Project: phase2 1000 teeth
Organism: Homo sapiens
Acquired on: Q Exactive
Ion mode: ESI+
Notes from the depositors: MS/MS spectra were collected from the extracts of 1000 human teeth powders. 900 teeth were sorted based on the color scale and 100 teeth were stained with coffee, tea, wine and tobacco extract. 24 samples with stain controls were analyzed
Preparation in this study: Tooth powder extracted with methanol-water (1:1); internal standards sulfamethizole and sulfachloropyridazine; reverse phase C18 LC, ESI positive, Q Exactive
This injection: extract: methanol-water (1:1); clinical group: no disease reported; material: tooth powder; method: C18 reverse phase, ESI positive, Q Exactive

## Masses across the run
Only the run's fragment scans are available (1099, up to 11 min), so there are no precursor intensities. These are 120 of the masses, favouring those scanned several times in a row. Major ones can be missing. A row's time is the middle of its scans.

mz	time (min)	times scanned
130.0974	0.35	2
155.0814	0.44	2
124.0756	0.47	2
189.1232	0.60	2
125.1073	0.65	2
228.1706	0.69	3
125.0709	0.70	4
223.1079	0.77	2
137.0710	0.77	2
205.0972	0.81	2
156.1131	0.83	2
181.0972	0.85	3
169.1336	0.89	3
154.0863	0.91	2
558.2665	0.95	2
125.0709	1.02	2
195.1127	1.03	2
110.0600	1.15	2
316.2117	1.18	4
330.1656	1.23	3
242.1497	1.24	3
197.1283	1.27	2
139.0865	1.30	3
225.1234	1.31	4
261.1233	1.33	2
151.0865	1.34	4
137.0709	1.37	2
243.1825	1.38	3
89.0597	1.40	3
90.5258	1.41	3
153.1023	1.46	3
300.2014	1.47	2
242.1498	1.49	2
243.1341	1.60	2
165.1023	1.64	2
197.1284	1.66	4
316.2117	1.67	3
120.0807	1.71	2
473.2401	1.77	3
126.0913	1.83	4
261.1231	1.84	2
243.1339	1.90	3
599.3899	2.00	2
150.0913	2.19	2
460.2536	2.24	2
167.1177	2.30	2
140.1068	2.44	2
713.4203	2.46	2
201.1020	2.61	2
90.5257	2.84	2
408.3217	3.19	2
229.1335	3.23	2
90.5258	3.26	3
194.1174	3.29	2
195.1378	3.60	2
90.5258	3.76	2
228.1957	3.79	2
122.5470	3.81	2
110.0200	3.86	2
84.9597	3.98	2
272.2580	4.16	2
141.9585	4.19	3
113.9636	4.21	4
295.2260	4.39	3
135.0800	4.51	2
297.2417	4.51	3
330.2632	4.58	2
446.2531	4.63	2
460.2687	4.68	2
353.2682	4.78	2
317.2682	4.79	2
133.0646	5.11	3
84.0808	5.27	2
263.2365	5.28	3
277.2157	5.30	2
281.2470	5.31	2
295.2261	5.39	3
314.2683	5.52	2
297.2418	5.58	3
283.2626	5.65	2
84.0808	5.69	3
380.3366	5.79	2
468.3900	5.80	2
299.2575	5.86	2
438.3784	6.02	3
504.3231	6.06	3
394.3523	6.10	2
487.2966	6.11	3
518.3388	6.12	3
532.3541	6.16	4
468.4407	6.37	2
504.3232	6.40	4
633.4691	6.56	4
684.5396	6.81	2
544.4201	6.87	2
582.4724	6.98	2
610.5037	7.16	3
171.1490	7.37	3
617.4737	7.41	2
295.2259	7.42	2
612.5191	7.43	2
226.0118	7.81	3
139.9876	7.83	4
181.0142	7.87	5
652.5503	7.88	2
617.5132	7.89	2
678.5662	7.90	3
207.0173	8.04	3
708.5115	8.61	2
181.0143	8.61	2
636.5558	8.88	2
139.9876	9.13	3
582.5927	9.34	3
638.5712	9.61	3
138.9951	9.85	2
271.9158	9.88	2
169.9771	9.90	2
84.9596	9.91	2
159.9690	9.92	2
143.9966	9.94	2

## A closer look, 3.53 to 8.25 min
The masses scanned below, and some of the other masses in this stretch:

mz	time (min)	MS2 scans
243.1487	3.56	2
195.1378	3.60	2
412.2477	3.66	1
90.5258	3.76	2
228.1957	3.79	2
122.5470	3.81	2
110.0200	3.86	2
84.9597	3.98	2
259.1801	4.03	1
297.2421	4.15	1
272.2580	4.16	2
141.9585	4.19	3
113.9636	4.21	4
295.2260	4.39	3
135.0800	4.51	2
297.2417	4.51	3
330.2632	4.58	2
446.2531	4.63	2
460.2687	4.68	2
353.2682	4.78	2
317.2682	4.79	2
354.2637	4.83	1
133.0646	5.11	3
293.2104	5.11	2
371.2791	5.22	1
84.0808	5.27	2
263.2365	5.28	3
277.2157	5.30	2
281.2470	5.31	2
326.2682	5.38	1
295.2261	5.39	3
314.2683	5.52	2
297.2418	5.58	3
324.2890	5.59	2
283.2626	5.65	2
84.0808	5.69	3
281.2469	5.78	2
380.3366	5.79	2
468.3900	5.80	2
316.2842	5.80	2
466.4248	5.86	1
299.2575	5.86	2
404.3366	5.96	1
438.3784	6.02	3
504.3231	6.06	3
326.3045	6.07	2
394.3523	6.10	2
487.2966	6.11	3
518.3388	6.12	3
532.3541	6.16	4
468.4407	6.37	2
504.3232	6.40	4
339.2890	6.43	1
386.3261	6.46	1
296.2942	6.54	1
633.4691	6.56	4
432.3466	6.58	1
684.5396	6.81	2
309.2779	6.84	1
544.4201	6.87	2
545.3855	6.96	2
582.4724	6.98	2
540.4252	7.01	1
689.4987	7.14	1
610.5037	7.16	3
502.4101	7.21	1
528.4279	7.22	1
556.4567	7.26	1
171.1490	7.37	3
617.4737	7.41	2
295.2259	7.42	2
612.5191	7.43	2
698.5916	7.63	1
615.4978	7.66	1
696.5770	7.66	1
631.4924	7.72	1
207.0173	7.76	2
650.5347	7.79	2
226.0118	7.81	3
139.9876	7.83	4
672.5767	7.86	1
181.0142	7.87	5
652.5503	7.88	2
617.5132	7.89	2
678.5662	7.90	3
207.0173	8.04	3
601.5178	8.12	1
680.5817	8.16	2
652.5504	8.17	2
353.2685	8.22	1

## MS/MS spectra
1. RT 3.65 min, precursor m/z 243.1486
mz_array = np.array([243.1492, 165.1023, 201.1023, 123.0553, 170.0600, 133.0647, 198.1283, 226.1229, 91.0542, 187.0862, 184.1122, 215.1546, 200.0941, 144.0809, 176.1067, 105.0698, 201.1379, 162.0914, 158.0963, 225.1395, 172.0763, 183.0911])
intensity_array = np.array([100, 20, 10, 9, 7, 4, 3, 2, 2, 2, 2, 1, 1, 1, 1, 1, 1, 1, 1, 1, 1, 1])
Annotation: C15H19N2O+; most likely C15H18N2O as [M+H]+. No structure assigned.
Assigned peaks:
m/z 243.1492 C15H19N2O+ precursor
m/z 226.1229 C15H16NO+ loss of NH3
m/z 215.1546 C14H19N2+ loss of CO
m/z 201.1379 C13H17N2+ loss of C2H2O
m/z 201.1023 C12H13N2O+ loss of C3H6
m/z 198.1283 C14H16N+ loss of CH3NO
m/z 187.0862 C11H11N2O+ loss of C4H8
m/z 184.1122 C13H14N+ loss of C2H5NO
m/z 176.1067 C11H14NO+ loss of C4H5N
m/z 170.0600 C11H8NO+ loss of C4H11N
m/z 165.1023 C9H13N2O+ loss of C6H6
m/z 144.0809 C10H10N+ loss of C5H9NO
m/z 133.0647 C9H9O+
m/z 123.0553 C6H7N2O+
m/z 105.0698 C8H9+
m/z 91.0542 C7H7+

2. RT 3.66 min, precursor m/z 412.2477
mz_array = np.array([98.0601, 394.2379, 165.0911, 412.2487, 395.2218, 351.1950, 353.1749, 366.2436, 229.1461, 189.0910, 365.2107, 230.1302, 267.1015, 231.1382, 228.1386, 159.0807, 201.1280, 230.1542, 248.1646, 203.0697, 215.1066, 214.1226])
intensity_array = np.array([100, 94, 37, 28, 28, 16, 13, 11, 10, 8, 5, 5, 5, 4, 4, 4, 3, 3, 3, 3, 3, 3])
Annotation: Ion formula C25H34NO4+; adduct and structure open.
Assigned peaks:
m/z 412.2487 C25H34NO4+ precursor
m/z 395.2218 C25H31O4+ loss of NH3
m/z 394.2379 C25H32NO3+ loss of H2O
m/z 366.2436 C24H32NO2+ loss of CH2O2
m/z 365.2107 C24H29O3+ loss of CH5NO
m/z 353.1749 C22H25O4+ loss of C3H9N
m/z 351.1950 C23H27O3+ loss of C2H7NO
m/z 267.1015 C17H15O3+
m/z 231.1382 C15H19O2+
m/z 228.1386 C15H18NO+
m/z 189.0910 C12H13O2+
m/z 165.0911 C10H13O2+
m/z 98.0601 C5H8NO+

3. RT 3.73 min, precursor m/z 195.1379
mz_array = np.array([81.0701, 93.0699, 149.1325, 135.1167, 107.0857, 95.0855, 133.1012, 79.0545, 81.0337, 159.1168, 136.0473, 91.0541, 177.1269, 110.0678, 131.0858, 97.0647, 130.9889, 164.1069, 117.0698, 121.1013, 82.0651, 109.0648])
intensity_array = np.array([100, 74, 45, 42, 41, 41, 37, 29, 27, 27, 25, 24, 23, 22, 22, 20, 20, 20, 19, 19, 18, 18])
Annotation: Ion formula C12H19O2+; adduct and structure open.
Assigned peaks:
m/z 177.1269 C12H17O+ loss of H2O
m/z 159.1168 C12H15+ loss of 2 H2O
m/z 149.1325 C11H17+ loss of CH2O2
m/z 135.1167 C10H15+ loss of C2H4O2
m/z 133.1012 C10H13+ loss of C2H6O2
m/z 131.0858 C10H11+
m/z 121.1013 C9H13+ loss of C3H6O2
m/z 117.0698 C9H9+
m/z 109.0648 C7H9O+ loss of C5H10O
m/z 107.0857 C8H11+ loss of C4H8O2
m/z 97.0647 C6H9O+ loss of C6H10O
m/z 95.0855 C7H11+
m/z 93.0699 C7H9+
m/z 91.0541 C7H7+
m/z 81.0701 C6H9+
m/z 81.0337 C5H5O+
m/z 79.0545 C6H7+

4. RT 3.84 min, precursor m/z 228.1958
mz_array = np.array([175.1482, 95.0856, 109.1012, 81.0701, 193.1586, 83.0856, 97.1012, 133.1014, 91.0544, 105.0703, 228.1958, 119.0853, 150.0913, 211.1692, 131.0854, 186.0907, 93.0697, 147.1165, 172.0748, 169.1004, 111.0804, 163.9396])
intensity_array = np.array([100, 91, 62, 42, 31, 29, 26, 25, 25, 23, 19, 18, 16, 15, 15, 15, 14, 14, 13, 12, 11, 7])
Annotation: Ion formula C13H26NO2+; adduct and structure open. Class: Fatty Acyls.
Assigned peaks:
m/z 228.1958 C13H26NO2+ precursor
m/z 211.1692 C13H23O2+ loss of NH3
m/z 193.1586 C13H21O+ loss of H2O + NH3
m/z 175.1482 C13H19+ loss of 2 H2O + NH3
m/z 147.1165 C11H15+
m/z 133.1014 C10H13+
m/z 119.0853 C9H11+
m/z 111.0804 C7H11O+
m/z 109.1012 C8H13+
m/z 105.0703 C8H9+
m/z 97.1012 C7H13+
m/z 95.0856 C7H11+
m/z 93.0697 C7H9+
m/z 91.0544 C7H7+
m/z 83.0856 C6H11+
m/z 81.0701 C6H9+

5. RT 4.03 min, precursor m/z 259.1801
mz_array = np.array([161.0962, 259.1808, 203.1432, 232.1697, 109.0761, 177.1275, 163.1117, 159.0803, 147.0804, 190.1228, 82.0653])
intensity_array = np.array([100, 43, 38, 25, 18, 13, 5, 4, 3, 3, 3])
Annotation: C16H23N2O+; most likely C16H22N2O as [M+H]+. No structure assigned.
Assigned peaks:
m/z 259.1808 C16H23N2O+ precursor
m/z 232.1697 C15H22NO+ loss of HCN
m/z 203.1432 C14H19O+ loss of C2H4N2
m/z 177.1275 C12H17O+ loss of C4H6N2
m/z 163.1117 C11H15O+ loss of C5H8N2
m/z 161.0962 C11H13O+ loss of C5H10N2
m/z 159.0803 C11H11O+
m/z 109.0761 C6H9N2+

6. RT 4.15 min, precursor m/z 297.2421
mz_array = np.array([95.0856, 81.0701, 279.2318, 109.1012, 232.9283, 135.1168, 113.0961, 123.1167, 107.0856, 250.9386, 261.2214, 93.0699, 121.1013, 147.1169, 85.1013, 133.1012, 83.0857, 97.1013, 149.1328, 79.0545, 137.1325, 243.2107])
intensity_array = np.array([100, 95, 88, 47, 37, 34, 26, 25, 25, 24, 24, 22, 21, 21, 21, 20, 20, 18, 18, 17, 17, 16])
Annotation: Ion formula C18H33O3+; adduct and structure open.
Assigned peaks:
m/z 279.2318 C18H31O2+ loss of H2O
m/z 261.2214 C18H29O+ loss of 2 H2O
m/z 243.2107 C18H27+ loss of 3 H2O
m/z 149.1328 C11H17+
m/z 147.1169 C11H15+
m/z 137.1325 C10H17+
m/z 135.1168 C10H15+
m/z 133.1012 C10H13+
m/z 123.1167 C9H15+
m/z 121.1013 C9H13+
m/z 113.0961 C7H13O+
m/z 109.1012 C8H13+
m/z 107.0856 C8H11+
m/z 97.1013 C7H13+
m/z 95.0856 C7H11+
m/z 93.0699 C7H9+
m/z 85.1013 C6H13+
m/z 83.0857 C6H11+
m/z 81.0701 C6H9+
m/z 79.0545 C6H7+

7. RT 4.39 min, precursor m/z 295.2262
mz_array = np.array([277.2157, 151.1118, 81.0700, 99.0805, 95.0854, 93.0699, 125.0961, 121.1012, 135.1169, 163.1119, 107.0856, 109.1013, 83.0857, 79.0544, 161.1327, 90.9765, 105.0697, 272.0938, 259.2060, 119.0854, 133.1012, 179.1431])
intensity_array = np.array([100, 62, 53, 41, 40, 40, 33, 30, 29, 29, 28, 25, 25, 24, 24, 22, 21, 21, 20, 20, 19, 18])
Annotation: Ion formula C18H31O3+; adduct and structure open.
Assigned peaks:
m/z 277.2157 C18H29O2+ loss of H2O
m/z 259.2060 C18H27O+ loss of 2 H2O
m/z 179.1431 C12H19O+
m/z 163.1119 C11H15O+
m/z 161.1327 C12H17+
m/z 151.1118 C10H15O+
m/z 135.1169 C10H15+
m/z 133.1012 C10H13+
m/z 125.0961 C8H13O+
m/z 121.1012 C9H13+
m/z 119.0854 C9H11+
m/z 109.1013 C8H13+
m/z 107.0856 C8H11+
m/z 105.0697 C8H9+
m/z 99.0805 C6H11O+
m/z 95.0854 C7H11+
m/z 93.0699 C7H9+
m/z 83.0857 C6H11+
m/z 81.0700 C6H9+
m/z 79.0544 C6H7+

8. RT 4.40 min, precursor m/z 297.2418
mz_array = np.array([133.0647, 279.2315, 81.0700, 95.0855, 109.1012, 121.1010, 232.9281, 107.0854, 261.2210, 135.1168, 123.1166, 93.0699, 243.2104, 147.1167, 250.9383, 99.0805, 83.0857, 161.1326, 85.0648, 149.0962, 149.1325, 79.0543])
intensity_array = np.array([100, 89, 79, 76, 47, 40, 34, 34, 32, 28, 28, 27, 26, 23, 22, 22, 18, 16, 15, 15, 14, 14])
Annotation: Ion formula C18H33O3+; adduct and structure open.
Assigned peaks:
m/z 279.2315 C18H31O2+ loss of H2O
m/z 261.2210 C18H29O+ loss of 2 H2O
m/z 243.2104 C18H27+ loss of 3 H2O
m/z 161.1326 C12H17+
m/z 149.1325 C11H17+
m/z 149.0962 C10H13O+
m/z 147.1167 C11H15+
m/z 135.1168 C10H15+
m/z 133.0647 C9H9O+
m/z 123.1166 C9H15+
m/z 121.1010 C9H13+
m/z 109.1012 C8H13+
m/z 107.0854 C8H11+
m/z 99.0805 C6H11O+
m/z 95.0855 C7H11+
m/z 93.0699 C7H9+
m/z 85.0648 C5H9O+
m/z 83.0857 C6H11+
m/z 81.0700 C6H9+
m/z 79.0543 C6H7+

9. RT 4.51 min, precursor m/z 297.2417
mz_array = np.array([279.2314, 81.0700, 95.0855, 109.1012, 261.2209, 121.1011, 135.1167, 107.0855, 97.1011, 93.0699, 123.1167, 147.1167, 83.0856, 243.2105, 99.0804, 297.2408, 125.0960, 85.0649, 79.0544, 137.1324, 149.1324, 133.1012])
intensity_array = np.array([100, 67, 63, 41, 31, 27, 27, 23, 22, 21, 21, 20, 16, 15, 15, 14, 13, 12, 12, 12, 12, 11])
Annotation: Ion formula C18H33O3+; adduct and structure open.
Assigned peaks:
m/z 297.2408 C18H33O3+ precursor
m/z 279.2314 C18H31O2+ loss of H2O
m/z 261.2209 C18H29O+ loss of 2 H2O
m/z 243.2105 C18H27+ loss of 3 H2O
m/z 149.1324 C11H17+
m/z 147.1167 C11H15+
m/z 137.1324 C10H17+
m/z 135.1167 C10H15+
m/z 133.1012 C10H13+
m/z 125.0960 C8H13O+
m/z 123.1167 C9H15+
m/z 121.1011 C9H13+
m/z 109.1012 C8H13+
m/z 107.0855 C8H11+
m/z 99.0804 C6H11O+
m/z 97.1011 C7H13+
m/z 95.0855 C7H11+
m/z 93.0699 C7H9+
m/z 85.0649 C5H9O+
m/z 83.0856 C6H11+
m/z 81.0700 C6H9+
m/z 79.0544 C6H7+

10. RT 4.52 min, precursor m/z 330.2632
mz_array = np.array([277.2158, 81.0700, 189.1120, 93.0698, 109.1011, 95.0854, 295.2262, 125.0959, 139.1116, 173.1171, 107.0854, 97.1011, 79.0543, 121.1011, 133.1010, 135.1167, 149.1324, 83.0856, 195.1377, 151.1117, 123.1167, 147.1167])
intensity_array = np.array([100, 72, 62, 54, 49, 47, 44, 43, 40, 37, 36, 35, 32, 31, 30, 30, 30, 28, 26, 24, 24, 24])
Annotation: C18H36NO4+; most likely C18H32O4 as [M+NH4]+. No structure assigned.
Assigned peaks:
m/z 295.2262 C18H31O3+ loss of H2O + NH3
m/z 277.2158 C18H29O2+ loss of 2 H2O + NH3
m/z 189.1120 C9H17O4+
m/z 173.1171 C9H17O3+
m/z 151.1117 C10H15O+
m/z 149.1324 C11H17+
m/z 147.1167 C11H15+
m/z 139.1116 C9H15O+
m/z 135.1167 C10H15+
m/z 133.1010 C10H13+
m/z 125.0959 C8H13O+
m/z 123.1167 C9H15+
m/z 121.1011 C9H13+
m/z 109.1011 C8H13+
m/z 107.0854 C8H11+
m/z 97.1011 C7H13+
m/z 95.0854 C7H11+
m/z 93.0698 C7H9+
m/z 83.0856 C6H11+
m/z 81.0700 C6H9+
m/z 79.0543 C6H7+

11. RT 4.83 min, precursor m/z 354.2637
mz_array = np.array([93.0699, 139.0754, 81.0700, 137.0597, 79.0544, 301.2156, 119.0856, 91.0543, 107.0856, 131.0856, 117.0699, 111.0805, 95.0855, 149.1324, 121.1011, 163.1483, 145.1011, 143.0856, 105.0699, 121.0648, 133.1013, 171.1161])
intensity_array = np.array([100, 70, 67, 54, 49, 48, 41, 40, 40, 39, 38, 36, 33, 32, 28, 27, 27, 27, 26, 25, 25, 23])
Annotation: Ion formula C20H36NO4+; adduct and structure open.
Assigned peaks:
m/z 301.2156 C20H29O2+ loss of 2 H2O + NH3
m/z 171.1161 C13H15+
m/z 163.1483 C12H19+
m/z 149.1324 C11H17+
m/z 145.1011 C11H13+
m/z 143.0856 C11H11+
m/z 139.0754 C8H11O2+
m/z 137.0597 C8H9O2+
m/z 133.1013 C10H13+
m/z 131.0856 C10H11+
m/z 121.1011 C9H13+
m/z 121.0648 C8H9O+
m/z 119.0856 C9H11+
m/z 117.0699 C9H9+
m/z 111.0805 C7H11O+
m/z 107.0856 C8H11+
m/z 105.0699 C8H9+
m/z 95.0855 C7H11+
m/z 93.0699 C7H9+
m/z 91.0543 C7H7+
m/z 81.0700 C6H9+
m/z 79.0544 C6H7+

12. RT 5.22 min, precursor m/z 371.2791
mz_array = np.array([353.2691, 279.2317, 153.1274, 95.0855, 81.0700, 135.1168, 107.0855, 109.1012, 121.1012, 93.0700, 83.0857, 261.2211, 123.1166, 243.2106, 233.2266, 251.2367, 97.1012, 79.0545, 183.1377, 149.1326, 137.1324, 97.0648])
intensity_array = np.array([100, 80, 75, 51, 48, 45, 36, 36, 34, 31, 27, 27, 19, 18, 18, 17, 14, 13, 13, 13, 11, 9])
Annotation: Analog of MG 18:2; mass difference +15.9949, +O. Formula C21H38O5, [M+H]+. The scaffold is a hypothesis.
Assigned peaks:
m/z 353.2691 C21H37O4+ loss of H2O
m/z 279.2317 C18H31O2+ loss of C3H8O3
m/z 261.2211 C18H29O+
m/z 153.1274 C10H17O+
m/z 149.1326 C11H17+
m/z 137.1324 C10H17+
m/z 135.1168 C10H15+
m/z 123.1166 C9H15+
m/z 121.1012 C9H13+
m/z 109.1012 C8H13+
m/z 107.0855 C8H11+
m/z 97.1012 C7H13+
m/z 97.0648 C6H9O+
m/z 95.0855 C7H11+
m/z 93.0700 C7H9+
m/z 83.0857 C6H11+
m/z 81.0700 C6H9+
m/z 79.0545 C6H7+

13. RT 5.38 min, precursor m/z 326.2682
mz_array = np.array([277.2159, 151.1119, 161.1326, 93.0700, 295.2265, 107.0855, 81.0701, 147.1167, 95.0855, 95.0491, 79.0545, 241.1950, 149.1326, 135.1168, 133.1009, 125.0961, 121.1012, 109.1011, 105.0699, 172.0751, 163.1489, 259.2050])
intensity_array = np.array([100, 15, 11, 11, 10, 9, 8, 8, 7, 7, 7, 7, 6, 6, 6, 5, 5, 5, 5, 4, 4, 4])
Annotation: Ion formula C19H36NO3+; adduct and structure open.
Assigned peaks:
m/z 295.2265 C18H31O3+ loss of CH5N
m/z 277.2159 C18H29O2+
m/z 259.2050 C18H27O+
m/z 241.1950 C18H25+
m/z 163.1489 C12H19+
m/z 161.1326 C12H17+
m/z 151.1119 C10H15O+
m/z 149.1326 C11H17+
m/z 147.1167 C11H15+
m/z 135.1168 C10H15+
m/z 133.1009 C10H13+
m/z 125.0961 C8H13O+
m/z 121.1012 C9H13+
m/z 109.1011 C8H13+
m/z 107.0855 C8H11+
m/z 105.0699 C8H9+
m/z 95.0855 C7H11+
m/z 95.0491 C6H7O+
m/z 93.0700 C7H9+
m/z 81.0701 C6H9+
m/z 79.0545 C6H7+

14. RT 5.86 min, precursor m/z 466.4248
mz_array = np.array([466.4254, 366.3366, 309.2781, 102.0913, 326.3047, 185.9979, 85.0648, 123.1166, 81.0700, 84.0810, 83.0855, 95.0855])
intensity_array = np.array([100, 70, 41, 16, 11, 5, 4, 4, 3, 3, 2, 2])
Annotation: C29H56NO3+; most likely C29H55NO3 as [M+H]+. No structure assigned. Class: Fatty Acyls.
Assigned peaks:
m/z 466.4254 C29H56NO3+ precursor
m/z 366.3366 C23H44NO2+
m/z 326.3047 C20H40NO2+
m/z 309.2781 C20H37O2+
m/z 123.1166 C9H15+
m/z 102.0913 C5H12NO+
m/z 85.0648 C5H9O+
m/z 84.0810 C5H10N+
m/z 81.0700 C6H9+
Possible structures for C29H55NO3 [M+H]+ (probability):
CCCCCCCCC=CCCCCCCCC(=O)OCCN1C(C)(C)CC(O)CC1(C)C (in silico) 17%
not listed 83%

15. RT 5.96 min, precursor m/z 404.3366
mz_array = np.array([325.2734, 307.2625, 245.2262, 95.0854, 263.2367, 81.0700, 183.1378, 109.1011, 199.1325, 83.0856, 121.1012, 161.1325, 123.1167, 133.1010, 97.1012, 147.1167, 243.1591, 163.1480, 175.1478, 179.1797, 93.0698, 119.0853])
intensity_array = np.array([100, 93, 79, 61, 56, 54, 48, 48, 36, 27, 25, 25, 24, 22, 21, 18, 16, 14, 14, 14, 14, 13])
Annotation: C22H46NO5+; most likely C22H42O5 as [M+NH4]+. No structure assigned. Class: Fatty Acyls.
Assigned peaks:
m/z 325.2734 C20H37O3+
m/z 307.2625 C20H35O2+
m/z 199.1325 C11H19O3+
m/z 183.1378 C11H19O2+
m/z 179.1797 C13H23+
m/z 175.1478 C13H19+
m/z 163.1480 C12H19+
m/z 161.1325 C12H17+
m/z 147.1167 C11H15+
m/z 133.1010 C10H13+
m/z 123.1167 C9H15+
m/z 121.1012 C9H13+
m/z 119.0853 C9H11+
m/z 109.1011 C8H13+
m/z 97.1012 C7H13+
m/z 95.0854 C7H11+
m/z 93.0698 C7H9+
m/z 83.0856 C6H11+
m/z 81.0700 C6H9+
Possible structures for C22H42O5 [M+NH4]+ (probability):
2-(2-hydroxyethoxy)ethyl (Z,12R)-12-hydroxyoctadec-9-enoate, CCCCCCC(O)CC=CCCCCCCCC(=O)OCCOCCO 26%
CCCCCCCCC1OC1CCCCCCCC(=O)OCCOCCO (in silico) 3%
not listed 71%

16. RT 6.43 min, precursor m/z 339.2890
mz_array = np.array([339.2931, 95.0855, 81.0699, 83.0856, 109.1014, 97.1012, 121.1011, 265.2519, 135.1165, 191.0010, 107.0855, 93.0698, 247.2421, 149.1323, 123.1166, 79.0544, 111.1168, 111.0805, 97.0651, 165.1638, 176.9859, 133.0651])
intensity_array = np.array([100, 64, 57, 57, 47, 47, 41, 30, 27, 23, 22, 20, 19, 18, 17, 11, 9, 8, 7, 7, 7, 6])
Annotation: MG 18:1, C21H40O4, [M+H-H2O]+ (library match). Belongs to monoacylglycerol.
Assigned peaks:
m/z 339.2931 C21H39O3+ precursor
m/z 265.2519 C18H33O+ loss of C3H6O2
m/z 247.2421 C18H31+ loss of C3H8O3
m/z 149.1323 C11H17+
m/z 135.1165 C10H15+
m/z 123.1166 C9H15+
m/z 121.1011 C9H13+
m/z 111.1168 C8H15+
m/z 111.0805 C7H11O+
m/z 109.1014 C8H13+
m/z 107.0855 C8H11+
m/z 97.1012 C7H13+
m/z 97.0651 C6H9O+
m/z 95.0855 C7H11+
m/z 93.0698 C7H9+
m/z 83.0856 C6H11+
m/z 81.0699 C6H9+
m/z 79.0544 C6H7+

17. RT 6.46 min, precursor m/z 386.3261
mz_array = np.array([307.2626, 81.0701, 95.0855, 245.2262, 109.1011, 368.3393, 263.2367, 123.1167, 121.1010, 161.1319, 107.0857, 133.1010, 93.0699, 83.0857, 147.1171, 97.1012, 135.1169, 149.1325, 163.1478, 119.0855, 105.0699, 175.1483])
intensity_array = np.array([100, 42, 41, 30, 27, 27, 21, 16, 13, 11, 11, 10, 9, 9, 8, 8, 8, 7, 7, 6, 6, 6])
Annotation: C22H44NO4+; most likely C22H40O4 as [M+NH4]+. No structure assigned. Class: Fatty Acyls.
Assigned peaks:
m/z 307.2626 C20H35O2+
m/z 175.1483 C13H19+
m/z 163.1478 C12H19+
m/z 161.1319 C12H17+
m/z 149.1325 C11H17+
m/z 147.1171 C11H15+
m/z 135.1169 C10H15+
m/z 133.1010 C10H13+
m/z 123.1167 C9H15+
m/z 121.1010 C9H13+
m/z 119.0855 C9H11+
m/z 109.1011 C8H13+
m/z 107.0857 C8H11+
m/z 105.0699 C8H9+
m/z 97.1012 C7H13+
m/z 95.0855 C7H11+
m/z 93.0699 C7H9+
m/z 83.0857 C6H11+
m/z 81.0701 C6H9+
Possible structures for C22H40O4 [M+NH4]+ (probability):
2-(2-hydroxyethoxy)ethyl (9Z,12Z)-octadeca-9,12-dienoate, CCCCCC=CCC=CCCCCCCCC(=O)OCCOCCO 49%
not listed 51%

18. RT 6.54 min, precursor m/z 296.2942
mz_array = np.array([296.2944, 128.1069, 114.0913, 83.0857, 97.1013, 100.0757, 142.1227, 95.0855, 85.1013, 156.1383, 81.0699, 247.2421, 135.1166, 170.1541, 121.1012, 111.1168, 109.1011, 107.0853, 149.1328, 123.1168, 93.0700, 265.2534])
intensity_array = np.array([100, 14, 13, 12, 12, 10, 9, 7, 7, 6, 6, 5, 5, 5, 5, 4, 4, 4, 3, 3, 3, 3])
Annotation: C19H38NO+; most likely C19H37NO as [M+H]+. No structure assigned.
Assigned peaks:
m/z 296.2944 C19H38NO+ precursor
m/z 265.2534 C18H33O+ loss of CH5N
m/z 247.2421 C18H31+
m/z 170.1541 C10H20NO+
m/z 156.1383 C9H18NO+
m/z 149.1328 C11H17+
m/z 142.1227 C8H16NO+
m/z 135.1166 C10H15+
m/z 128.1069 C7H14NO+
m/z 123.1168 C9H15+
m/z 121.1012 C9H13+
m/z 114.0913 C6H12NO+
m/z 111.1168 C8H15+
m/z 109.1011 C8H13+
m/z 107.0853 C8H11+
m/z 100.0757 C5H10NO+
m/z 97.1013 C7H13+
m/z 95.0855 C7H11+
m/z 93.0700 C7H9+
m/z 85.1013 C6H13+
m/z 83.0857 C6H11+
m/z 81.0699 C6H9+

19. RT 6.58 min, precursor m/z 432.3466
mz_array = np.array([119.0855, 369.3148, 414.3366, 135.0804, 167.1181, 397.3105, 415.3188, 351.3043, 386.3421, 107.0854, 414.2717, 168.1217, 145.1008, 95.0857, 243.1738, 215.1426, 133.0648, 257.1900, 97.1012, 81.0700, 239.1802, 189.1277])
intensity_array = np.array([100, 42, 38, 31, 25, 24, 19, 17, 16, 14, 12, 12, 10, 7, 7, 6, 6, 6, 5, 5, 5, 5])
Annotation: C27H46NO3+; most likely C27H45NO3 as [M+H]+. No structure assigned.
Assigned peaks:
m/z 415.3188 C27H43O3+ loss of NH3
m/z 414.3366 C27H44NO2+ loss of H2O
m/z 397.3105 C27H41O2+ loss of H2O + NH3
m/z 386.3421 C26H44NO+ loss of CH2O2
m/z 369.3148 C26H41O+ loss of CH5NO2
m/z 351.3043 C26H39+
m/z 257.1900 C18H25O+
m/z 243.1738 C17H23O+
m/z 215.1426 C15H19O+
m/z 189.1277 C13H17O+
m/z 145.1008 C11H13+
m/z 135.0804 C9H11O+
m/z 133.0648 C9H9O+
m/z 119.0855 C9H11+
m/z 107.0854 C8H11+
m/z 97.1012 C7H13+
m/z 95.0857 C7H11+
m/z 81.0700 C6H9+

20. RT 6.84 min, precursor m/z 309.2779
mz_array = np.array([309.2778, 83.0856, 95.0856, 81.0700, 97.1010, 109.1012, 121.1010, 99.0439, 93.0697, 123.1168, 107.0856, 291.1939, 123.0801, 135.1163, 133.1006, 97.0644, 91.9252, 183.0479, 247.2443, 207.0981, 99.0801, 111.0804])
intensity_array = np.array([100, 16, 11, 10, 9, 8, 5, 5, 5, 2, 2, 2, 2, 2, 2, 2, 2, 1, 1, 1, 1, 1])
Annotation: Ion formula C20H37O2+; adduct and structure open.
Assigned peaks:
m/z 309.2778 C20H37O2+ precursor
m/z 135.1163 C10H15+
m/z 133.1006 C10H13+
m/z 123.1168 C9H15+
m/z 123.0801 C8H11O+
m/z 121.1010 C9H13+
m/z 111.0804 C7H11O+
m/z 109.1012 C8H13+
m/z 107.0856 C8H11+
m/z 99.0801 C6H11O+
m/z 99.0439 C5H7O2+
m/z 97.1010 C7H13+
m/z 97.0644 C6H9O+
m/z 95.0856 C7H11+
m/z 93.0697 C7H9+
m/z 83.0856 C6H11+
m/z 81.0700 C6H9+

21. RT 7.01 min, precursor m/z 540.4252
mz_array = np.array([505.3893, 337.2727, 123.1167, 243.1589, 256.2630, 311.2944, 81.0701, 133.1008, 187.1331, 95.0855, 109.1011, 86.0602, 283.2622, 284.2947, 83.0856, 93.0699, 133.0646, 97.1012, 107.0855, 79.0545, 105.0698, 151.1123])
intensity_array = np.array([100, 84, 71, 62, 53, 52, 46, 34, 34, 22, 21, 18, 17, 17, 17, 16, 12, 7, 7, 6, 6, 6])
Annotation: Ion formula probably C31H58NO6+.
Assigned peaks:
m/z 505.3893 C31H53O5+ loss of H2O + NH3
m/z 337.2727 C21H37O3+
m/z 311.2944 C20H39O2+
m/z 284.2947 C18H38NO+
m/z 283.2622 C18H35O2+
m/z 256.2630 C16H34NO+
m/z 243.1589 C13H23O4+
m/z 187.1331 C10H19O3+
m/z 151.1123 C10H15O+
m/z 133.1008 C10H13+
m/z 133.0646 C9H9O+
m/z 123.1167 C9H15+
m/z 109.1011 C8H13+
m/z 107.0855 C8H11+
m/z 105.0698 C8H9+
m/z 97.1012 C7H13+
m/z 95.0855 C7H11+
m/z 93.0699 C7H9+
m/z 86.0602 C4H8NO+
m/z 83.0856 C6H11+
m/z 81.0701 C6H9+
m/z 79.0545 C6H7+

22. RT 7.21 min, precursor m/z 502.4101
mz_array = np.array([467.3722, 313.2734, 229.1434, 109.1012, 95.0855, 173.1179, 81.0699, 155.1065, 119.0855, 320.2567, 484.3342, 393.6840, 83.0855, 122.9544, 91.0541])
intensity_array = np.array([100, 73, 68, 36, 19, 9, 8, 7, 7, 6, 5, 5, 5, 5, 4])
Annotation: Ion formula C28H56NO6+; adduct and structure open. Class: Glycerolipids.
Assigned peaks:
m/z 467.3722 C28H51O5+ loss of H2O + NH3
m/z 313.2734 C19H37O3+
m/z 229.1434 C12H21O4+
m/z 173.1179 C9H17O3+
m/z 155.1065 C9H15O2+
m/z 119.0855 C9H11+
m/z 109.1012 C8H13+
m/z 95.0855 C7H11+
m/z 91.0541 C7H7+
m/z 83.0855 C6H11+
m/z 81.0699 C6H9+

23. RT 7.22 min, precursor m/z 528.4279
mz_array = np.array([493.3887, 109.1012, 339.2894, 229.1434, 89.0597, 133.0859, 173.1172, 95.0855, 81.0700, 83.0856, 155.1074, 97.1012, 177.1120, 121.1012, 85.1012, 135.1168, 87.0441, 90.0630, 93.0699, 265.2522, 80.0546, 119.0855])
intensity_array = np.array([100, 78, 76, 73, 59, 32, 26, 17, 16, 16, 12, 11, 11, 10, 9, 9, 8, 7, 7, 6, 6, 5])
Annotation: C30H58NO6+; most likely C30H54O6 as [M+NH4]+. No structure assigned. Class: Glycerolipids.
Assigned peaks:
m/z 493.3887 C30H53O5+ loss of H2O + NH3
m/z 339.2894 C21H39O3+
m/z 265.2522 C18H33O+
m/z 229.1434 C12H21O4+
m/z 173.1172 C9H17O3+
m/z 155.1074 C9H15O2+
m/z 135.1168 C10H15+
m/z 121.1012 C9H13+
m/z 119.0855 C9H11+
m/z 109.1012 C8H13+
m/z 97.1012 C7H13+
m/z 95.0855 C7H11+
m/z 93.0699 C7H9+
m/z 87.0441 C4H7O2+
m/z 85.1012 C6H13+
m/z 83.0856 C6H11+
m/z 81.0700 C6H9+

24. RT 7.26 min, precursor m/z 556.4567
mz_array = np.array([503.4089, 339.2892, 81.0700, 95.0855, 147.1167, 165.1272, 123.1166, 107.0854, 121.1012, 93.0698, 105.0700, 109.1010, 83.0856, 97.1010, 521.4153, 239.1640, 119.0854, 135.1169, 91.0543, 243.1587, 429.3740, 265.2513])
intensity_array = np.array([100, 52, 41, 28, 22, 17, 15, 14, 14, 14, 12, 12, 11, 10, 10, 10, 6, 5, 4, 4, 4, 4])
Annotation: Ion formula probably C32H62NO6+.
Assigned peaks:
m/z 503.4089 C32H55O4+ loss of 2 H2O + NH3
m/z 339.2892 C21H39O3+
m/z 239.1640 C14H23O3+
m/z 165.1272 C11H17O+
m/z 147.1167 C11H15+
m/z 135.1169 C10H15+
m/z 123.1166 C9H15+
m/z 121.1012 C9H13+
m/z 119.0854 C9H11+
m/z 109.1010 C8H13+
m/z 107.0854 C8H11+
m/z 105.0700 C8H9+
m/z 97.1010 C7H13+
m/z 95.0855 C7H11+
m/z 93.0698 C7H9+
m/z 91.0543 C7H7+
m/z 83.0856 C6H11+
m/z 81.0700 C6H9+

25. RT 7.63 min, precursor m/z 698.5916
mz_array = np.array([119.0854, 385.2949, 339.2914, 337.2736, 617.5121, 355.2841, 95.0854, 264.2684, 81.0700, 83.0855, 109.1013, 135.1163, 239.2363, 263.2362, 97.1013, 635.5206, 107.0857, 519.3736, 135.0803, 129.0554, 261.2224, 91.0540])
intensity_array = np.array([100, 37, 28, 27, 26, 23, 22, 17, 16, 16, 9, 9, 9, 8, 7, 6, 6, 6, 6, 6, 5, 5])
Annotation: Ion formula probably C41H80NO7+.
Assigned peaks:
m/z 617.5121 C39H69O5+
m/z 385.2949 C22H41O5+
m/z 355.2841 C21H39O4+
m/z 339.2914 C24H37N+•
m/z 337.2736 C21H37O3+
m/z 264.2684 C18H34N+
m/z 263.2362 C18H31O+
m/z 261.2224 C18H29O+
m/z 239.2363 C16H31O+
m/z 135.1163 C10H15+
m/z 135.0803 C9H11O+
m/z 129.0554 C6H9O3+
m/z 119.0854 C9H11+
m/z 109.1013 C8H13+
m/z 107.0857 C8H11+
m/z 97.1013 C7H13+
m/z 95.0854 C7H11+
m/z 91.0540 C7H7+
m/z 83.0855 C6H11+
m/z 81.0700 C6H9+

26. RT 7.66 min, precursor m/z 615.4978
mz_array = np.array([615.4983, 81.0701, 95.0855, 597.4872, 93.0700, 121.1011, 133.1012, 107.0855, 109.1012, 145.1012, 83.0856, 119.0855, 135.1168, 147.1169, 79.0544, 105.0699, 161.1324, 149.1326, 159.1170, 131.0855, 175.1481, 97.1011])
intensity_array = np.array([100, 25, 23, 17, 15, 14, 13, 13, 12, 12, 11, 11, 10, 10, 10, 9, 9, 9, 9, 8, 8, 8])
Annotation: Ion formula probably C39H67O5+.
Assigned peaks:
m/z 615.4983 C39H67O5+ precursor
m/z 597.4872 C39H65O4+ loss of H2O
m/z 175.1481 C13H19+
m/z 161.1324 C12H17+
m/z 159.1170 C12H15+
m/z 149.1326 C11H17+
m/z 147.1169 C11H15+
m/z 145.1012 C11H13+
m/z 135.1168 C10H15+
m/z 133.1012 C10H13+
m/z 131.0855 C10H11+
m/z 121.1011 C9H13+
m/z 119.0855 C9H11+
m/z 109.1012 C8H13+
m/z 107.0855 C8H11+
m/z 105.0699 C8H9+
m/z 97.1011 C7H13+
m/z 95.0855 C7H11+
m/z 93.0700 C7H9+
m/z 83.0856 C6H11+
m/z 81.0701 C6H9+
m/z 79.0544 C6H7+

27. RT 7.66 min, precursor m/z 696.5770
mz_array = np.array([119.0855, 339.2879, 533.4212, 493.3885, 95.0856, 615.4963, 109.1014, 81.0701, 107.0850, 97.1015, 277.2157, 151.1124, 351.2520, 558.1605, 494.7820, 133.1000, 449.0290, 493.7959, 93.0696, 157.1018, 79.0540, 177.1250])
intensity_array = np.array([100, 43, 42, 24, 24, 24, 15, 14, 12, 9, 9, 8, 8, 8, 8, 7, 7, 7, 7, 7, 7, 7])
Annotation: C41H78NO7+; most likely C41H74O7 as [M+NH4]+. No structure assigned.
Assigned peaks:
m/z 615.4963 C39H67O5+
m/z 493.3885 C30H53O5+
m/z 351.2520 C21H35O4+
m/z 339.2879 C21H39O3+
m/z 277.2157 C18H29O2+
m/z 157.1018 C12H13+
m/z 151.1124 C10H15O+
m/z 119.0855 C9H11+
m/z 109.1014 C8H13+
m/z 107.0850 C8H11+
m/z 97.1015 C7H13+
m/z 95.0856 C7H11+
m/z 93.0696 C7H9+
m/z 81.0701 C6H9+
m/z 79.0540 C6H7+

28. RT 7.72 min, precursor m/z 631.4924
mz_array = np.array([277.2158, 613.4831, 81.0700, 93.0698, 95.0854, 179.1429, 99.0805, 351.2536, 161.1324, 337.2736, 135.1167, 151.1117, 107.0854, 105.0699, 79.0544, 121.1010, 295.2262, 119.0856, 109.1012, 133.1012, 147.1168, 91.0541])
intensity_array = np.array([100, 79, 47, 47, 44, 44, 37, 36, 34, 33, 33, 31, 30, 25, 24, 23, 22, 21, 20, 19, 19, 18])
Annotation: Ion formula C39H67O6+; adduct and structure open. Class: Glycerolipids.
Assigned peaks:
m/z 613.4831 C39H65O5+ loss of H2O
m/z 351.2536 C21H35O4+
m/z 337.2736 C21H37O3+
m/z 295.2262 C18H31O3+
m/z 277.2158 C18H29O2+
m/z 179.1429 C12H19O+
m/z 161.1324 C12H17+
m/z 151.1117 C10H15O+
m/z 147.1168 C11H15+
m/z 135.1167 C10H15+
m/z 133.1012 C10H13+
m/z 121.1010 C9H13+
m/z 119.0856 C9H11+
m/z 109.1012 C8H13+
m/z 107.0854 C8H11+
m/z 105.0699 C8H9+
m/z 99.0805 C6H11O+
m/z 95.0854 C7H11+
m/z 93.0698 C7H9+
m/z 91.0541 C7H7+
m/z 81.0700 C6H9+
m/z 79.0544 C6H7+

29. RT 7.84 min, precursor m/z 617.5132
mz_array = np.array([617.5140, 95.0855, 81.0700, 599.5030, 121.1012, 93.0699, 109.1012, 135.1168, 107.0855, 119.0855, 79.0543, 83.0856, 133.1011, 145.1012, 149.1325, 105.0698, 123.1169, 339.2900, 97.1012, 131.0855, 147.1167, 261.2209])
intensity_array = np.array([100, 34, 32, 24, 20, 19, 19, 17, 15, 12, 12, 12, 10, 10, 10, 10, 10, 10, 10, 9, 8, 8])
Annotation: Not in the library, but it fragments like DG 36:6 offset by +4.0313 = +H4. Ion C39H69O5+, neutral C39H68O5. Reads as four more hydrogens. The link is tentative.
Assigned peaks:
m/z 617.5140 C39H69O5+ precursor
m/z 339.2900 C21H39O3+
m/z 261.2209 C18H29O+
m/z 149.1325 C11H17+
m/z 147.1167 C11H15+
m/z 145.1012 C11H13+
m/z 135.1168 C10H15+
m/z 133.1011 C10H13+
m/z 131.0855 C10H11+
m/z 123.1169 C9H15+
m/z 121.1012 C9H13+
m/z 119.0855 C9H11+
m/z 109.1012 C8H13+
m/z 107.0855 C8H11+
m/z 105.0698 C8H9+
m/z 97.1012 C7H13+
m/z 95.0855 C7H11+
m/z 93.0699 C7H9+
m/z 83.0856 C6H11+
m/z 81.0700 C6H9+
m/z 79.0543 C6H7+

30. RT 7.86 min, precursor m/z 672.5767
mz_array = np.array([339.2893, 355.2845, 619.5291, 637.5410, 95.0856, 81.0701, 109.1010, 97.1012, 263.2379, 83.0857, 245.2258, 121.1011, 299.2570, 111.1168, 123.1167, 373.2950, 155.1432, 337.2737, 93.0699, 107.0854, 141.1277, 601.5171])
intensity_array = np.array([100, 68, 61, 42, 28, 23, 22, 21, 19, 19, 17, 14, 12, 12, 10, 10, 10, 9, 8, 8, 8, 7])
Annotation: Ion formula C39H78NO7+; adduct and structure open. Class: Glycerolipids.
Assigned peaks:
m/z 637.5410 C39H73O6+ loss of H2O + NH3
m/z 619.5291 C39H71O5+ loss of 2 H2O + NH3
m/z 601.5171 C39H69O4+
m/z 373.2950 C21H41O5+
m/z 355.2845 C21H39O4+
m/z 339.2893 C21H39O3+
m/z 337.2737 C21H37O3+
m/z 299.2570 C18H35O3+
m/z 263.2379 C18H31O+
m/z 245.2258 C18H29+
m/z 155.1432 C10H19O+
m/z 141.1277 C9H17O+
m/z 123.1167 C9H15+
m/z 121.1011 C9H13+
m/z 111.1168 C8H15+
m/z 109.1010 C8H13+
m/z 107.0854 C8H11+
m/z 97.1012 C7H13+
m/z 95.0856 C7H11+
m/z 93.0699 C7H9+
m/z 83.0857 C6H11+
m/z 81.0701 C6H9+

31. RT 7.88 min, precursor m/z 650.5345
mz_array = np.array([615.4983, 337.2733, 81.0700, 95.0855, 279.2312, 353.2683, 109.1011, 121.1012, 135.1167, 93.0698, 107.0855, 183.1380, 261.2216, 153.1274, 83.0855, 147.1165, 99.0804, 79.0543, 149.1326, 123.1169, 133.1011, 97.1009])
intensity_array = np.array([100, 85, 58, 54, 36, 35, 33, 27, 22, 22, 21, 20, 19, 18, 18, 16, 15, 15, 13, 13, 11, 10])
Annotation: C39H72NO6+; most likely C39H68O6 as [M+NH4]+. No structure assigned. Class: Glycerolipids.
Assigned peaks:
m/z 615.4983 C39H67O5+ loss of H2O + NH3
m/z 353.2683 C21H37O4+
m/z 337.2733 C21H37O3+
m/z 279.2312 C18H31O2+
m/z 261.2216 C18H29O+
m/z 183.1380 C11H19O2+
m/z 153.1274 C10H17O+
m/z 149.1326 C11H17+
m/z 147.1165 C11H15+
m/z 135.1167 C10H15+
m/z 133.1011 C10H13+
m/z 123.1169 C9H15+
m/z 121.1012 C9H13+
m/z 109.1011 C8H13+
m/z 107.0855 C8H11+
m/z 99.0804 C6H11O+
m/z 97.1009 C7H13+
m/z 95.0855 C7H11+
m/z 93.0698 C7H9+
m/z 83.0855 C6H11+
m/z 81.0700 C6H9+
m/z 79.0543 C6H7+

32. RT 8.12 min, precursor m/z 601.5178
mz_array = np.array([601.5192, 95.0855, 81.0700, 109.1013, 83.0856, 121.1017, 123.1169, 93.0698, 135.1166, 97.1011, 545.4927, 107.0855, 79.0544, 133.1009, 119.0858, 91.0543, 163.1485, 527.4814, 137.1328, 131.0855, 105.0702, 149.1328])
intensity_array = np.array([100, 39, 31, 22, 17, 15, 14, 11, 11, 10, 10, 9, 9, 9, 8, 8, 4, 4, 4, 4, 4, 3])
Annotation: Ion formula C39H69O4+; adduct and structure open. Class: Glycerolipids.
Assigned peaks:
m/z 601.5192 C39H69O4+ precursor
m/z 545.4927 C36H65O3+ loss of C3H4O
m/z 527.4814 C36H63O2+ loss of C3H6O2
m/z 163.1485 C12H19+
m/z 149.1328 C11H17+
m/z 137.1328 C10H17+
m/z 135.1166 C10H15+
m/z 133.1009 C10H13+
m/z 131.0855 C10H11+
m/z 123.1169 C9H15+
m/z 121.1017 C9H13+
m/z 119.0858 C9H11+
m/z 109.1013 C8H13+
m/z 107.0855 C8H11+
m/z 105.0702 C8H9+
m/z 97.1011 C7H13+
m/z 95.0855 C7H11+
m/z 93.0698 C7H9+
m/z 91.0543 C7H7+
m/z 83.0856 C6H11+
m/z 81.0700 C6H9+
m/z 79.0544 C6H7+

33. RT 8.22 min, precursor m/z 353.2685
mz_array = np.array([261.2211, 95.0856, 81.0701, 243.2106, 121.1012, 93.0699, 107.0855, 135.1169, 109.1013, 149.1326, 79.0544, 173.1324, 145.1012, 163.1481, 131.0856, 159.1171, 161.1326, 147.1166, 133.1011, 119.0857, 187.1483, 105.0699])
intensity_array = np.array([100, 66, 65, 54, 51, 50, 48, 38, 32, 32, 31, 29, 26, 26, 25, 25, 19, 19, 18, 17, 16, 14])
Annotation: Ion formula C21H37O4+; adduct and structure open. Class: Fatty Acyls. May be an in-source fragment.
Assigned peaks:
m/z 261.2211 C18H29O+ loss of C3H8O3
m/z 243.2106 C18H27+
m/z 187.1483 C14H19+
m/z 173.1324 C13H17+
m/z 163.1481 C12H19+
m/z 161.1326 C12H17+
m/z 159.1171 C12H15+
m/z 149.1326 C11H17+
m/z 147.1166 C11H15+
m/z 145.1012 C11H13+
m/z 135.1169 C10H15+
m/z 133.1011 C10H13+
m/z 131.0856 C10H11+
m/z 121.1012 C9H13+
m/z 119.0857 C9H11+
m/z 109.1013 C8H13+
m/z 107.0855 C8H11+
m/z 105.0699 C8H9+
m/z 95.0856 C7H11+
m/z 93.0699 C7H9+
m/z 81.0701 C6H9+
m/z 79.0544 C6H7+

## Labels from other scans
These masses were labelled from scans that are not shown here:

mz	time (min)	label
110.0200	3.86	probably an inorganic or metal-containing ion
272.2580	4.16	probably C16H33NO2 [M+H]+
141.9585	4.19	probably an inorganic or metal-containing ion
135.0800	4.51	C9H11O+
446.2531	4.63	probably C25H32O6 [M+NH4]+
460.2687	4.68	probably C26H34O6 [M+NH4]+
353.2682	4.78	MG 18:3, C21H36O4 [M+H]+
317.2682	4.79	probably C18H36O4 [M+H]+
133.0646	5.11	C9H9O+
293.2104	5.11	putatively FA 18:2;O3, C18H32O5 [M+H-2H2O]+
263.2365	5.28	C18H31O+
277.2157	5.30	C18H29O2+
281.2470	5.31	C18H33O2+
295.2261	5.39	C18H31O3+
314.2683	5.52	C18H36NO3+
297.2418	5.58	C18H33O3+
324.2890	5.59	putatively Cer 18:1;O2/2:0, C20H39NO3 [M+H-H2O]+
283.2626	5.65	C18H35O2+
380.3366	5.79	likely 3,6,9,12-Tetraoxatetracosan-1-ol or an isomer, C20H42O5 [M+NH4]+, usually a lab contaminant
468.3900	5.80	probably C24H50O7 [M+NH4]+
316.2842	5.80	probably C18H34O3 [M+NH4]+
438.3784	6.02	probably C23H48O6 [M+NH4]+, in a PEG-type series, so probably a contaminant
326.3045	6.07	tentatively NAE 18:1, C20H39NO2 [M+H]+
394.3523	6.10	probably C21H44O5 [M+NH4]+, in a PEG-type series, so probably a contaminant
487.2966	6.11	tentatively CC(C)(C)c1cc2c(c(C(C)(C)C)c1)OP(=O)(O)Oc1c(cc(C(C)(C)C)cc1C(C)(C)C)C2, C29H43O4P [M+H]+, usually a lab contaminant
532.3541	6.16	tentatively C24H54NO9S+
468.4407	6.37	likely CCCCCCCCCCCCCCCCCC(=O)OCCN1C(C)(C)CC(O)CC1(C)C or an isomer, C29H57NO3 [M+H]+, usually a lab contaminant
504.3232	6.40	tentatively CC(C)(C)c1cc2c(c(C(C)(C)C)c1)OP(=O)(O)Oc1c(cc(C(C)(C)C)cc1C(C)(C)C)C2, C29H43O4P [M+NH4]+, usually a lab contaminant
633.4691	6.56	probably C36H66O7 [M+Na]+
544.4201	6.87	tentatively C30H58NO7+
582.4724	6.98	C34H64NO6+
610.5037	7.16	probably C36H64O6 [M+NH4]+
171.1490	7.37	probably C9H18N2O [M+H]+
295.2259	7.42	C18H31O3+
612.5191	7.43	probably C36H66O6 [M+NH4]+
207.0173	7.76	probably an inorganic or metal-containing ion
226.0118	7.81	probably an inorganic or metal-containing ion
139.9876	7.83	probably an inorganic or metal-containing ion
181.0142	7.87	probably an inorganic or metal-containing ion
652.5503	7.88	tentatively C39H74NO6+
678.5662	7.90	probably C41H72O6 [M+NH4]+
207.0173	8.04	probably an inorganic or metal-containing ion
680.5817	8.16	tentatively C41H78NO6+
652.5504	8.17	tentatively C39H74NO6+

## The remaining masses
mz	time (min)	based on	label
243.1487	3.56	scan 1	probably C15H18N2O [M+H]+
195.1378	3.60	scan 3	C12H19O2+
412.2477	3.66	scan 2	C25H34NO4+
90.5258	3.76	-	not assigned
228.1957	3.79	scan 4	C13H26NO2+
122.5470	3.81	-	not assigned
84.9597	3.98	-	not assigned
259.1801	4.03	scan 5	probably C16H22N2O [M+H]+
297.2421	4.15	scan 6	C18H33O3+
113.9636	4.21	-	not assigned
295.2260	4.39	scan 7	C18H31O3+
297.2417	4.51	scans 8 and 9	C18H33O3+
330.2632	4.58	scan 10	probably C18H32O4 [M+NH4]+
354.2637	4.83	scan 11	C20H36NO4+
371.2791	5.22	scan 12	probably C21H38O5 [M+H]+
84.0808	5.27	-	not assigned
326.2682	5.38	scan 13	C19H36NO3+
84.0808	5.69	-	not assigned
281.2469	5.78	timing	probably [M+H-H2O]+ of the molecule that gives 316.2842 (C18H34O3)
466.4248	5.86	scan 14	probably C29H55NO3 [M+H]+
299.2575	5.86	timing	probably [M+H]+ of the molecule that gives 316.2842 (C18H34O3)
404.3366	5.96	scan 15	probably C22H42O5 [M+NH4]+
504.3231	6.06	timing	probably [M+NH4]+ of the molecule that gives 487.2966 (C29H43O4P), usually a lab contaminant
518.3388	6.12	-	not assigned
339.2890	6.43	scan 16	putatively MG 18:1, C21H40O4 [M+H-H2O]+
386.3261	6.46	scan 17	probably C22H40O4 [M+NH4]+
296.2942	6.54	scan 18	probably C19H37NO [M+H]+
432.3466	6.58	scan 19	probably C27H45NO3 [M+H]+
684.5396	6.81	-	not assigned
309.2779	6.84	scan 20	C20H37O2+
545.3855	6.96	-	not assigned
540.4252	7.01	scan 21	tentatively C31H58NO6+
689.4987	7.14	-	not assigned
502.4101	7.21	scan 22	C28H56NO6+
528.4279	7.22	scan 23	probably C30H54O6 [M+NH4]+
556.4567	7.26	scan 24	tentatively C32H62NO6+
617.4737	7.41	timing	probably [M+Na]+ of the molecule that gives 612.5191 (C36H66O6)
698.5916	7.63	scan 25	tentatively C41H80NO7+
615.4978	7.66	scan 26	tentatively C39H67O5+
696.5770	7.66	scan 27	probably C41H74O7 [M+NH4]+
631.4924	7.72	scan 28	C39H67O6+
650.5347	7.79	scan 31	probably C39H68O6 [M+NH4]+
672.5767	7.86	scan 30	C39H78NO7+
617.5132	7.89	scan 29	C39H69O5+
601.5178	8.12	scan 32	C39H69O4+
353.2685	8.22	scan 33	C21H37O4+

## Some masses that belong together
- At 5.80 min, 3 masses probably come from one molecule, C18H34O3: 316.2842 [M+NH4]+, 299.2575 [M+H]+ and 281.2469 [M+H-H2O]+.
- At 6.11 min, 2 masses probably come from one molecule, tentatively CC(C)(C)c1cc2c(c(C(C)(C)C)c1)OP(=O)(O)Oc1c(cc(C(C)(C)C)cc1C(C)(C)C)C2 (C29H43O4P), usually a lab contaminant: 487.2966 [M+H]+ and 504.3231 [M+NH4]+.
- At 7.43 min, 2 masses probably come from one molecule, C36H66O6: 612.5191 [M+NH4]+ and 617.4737 [M+Na]+.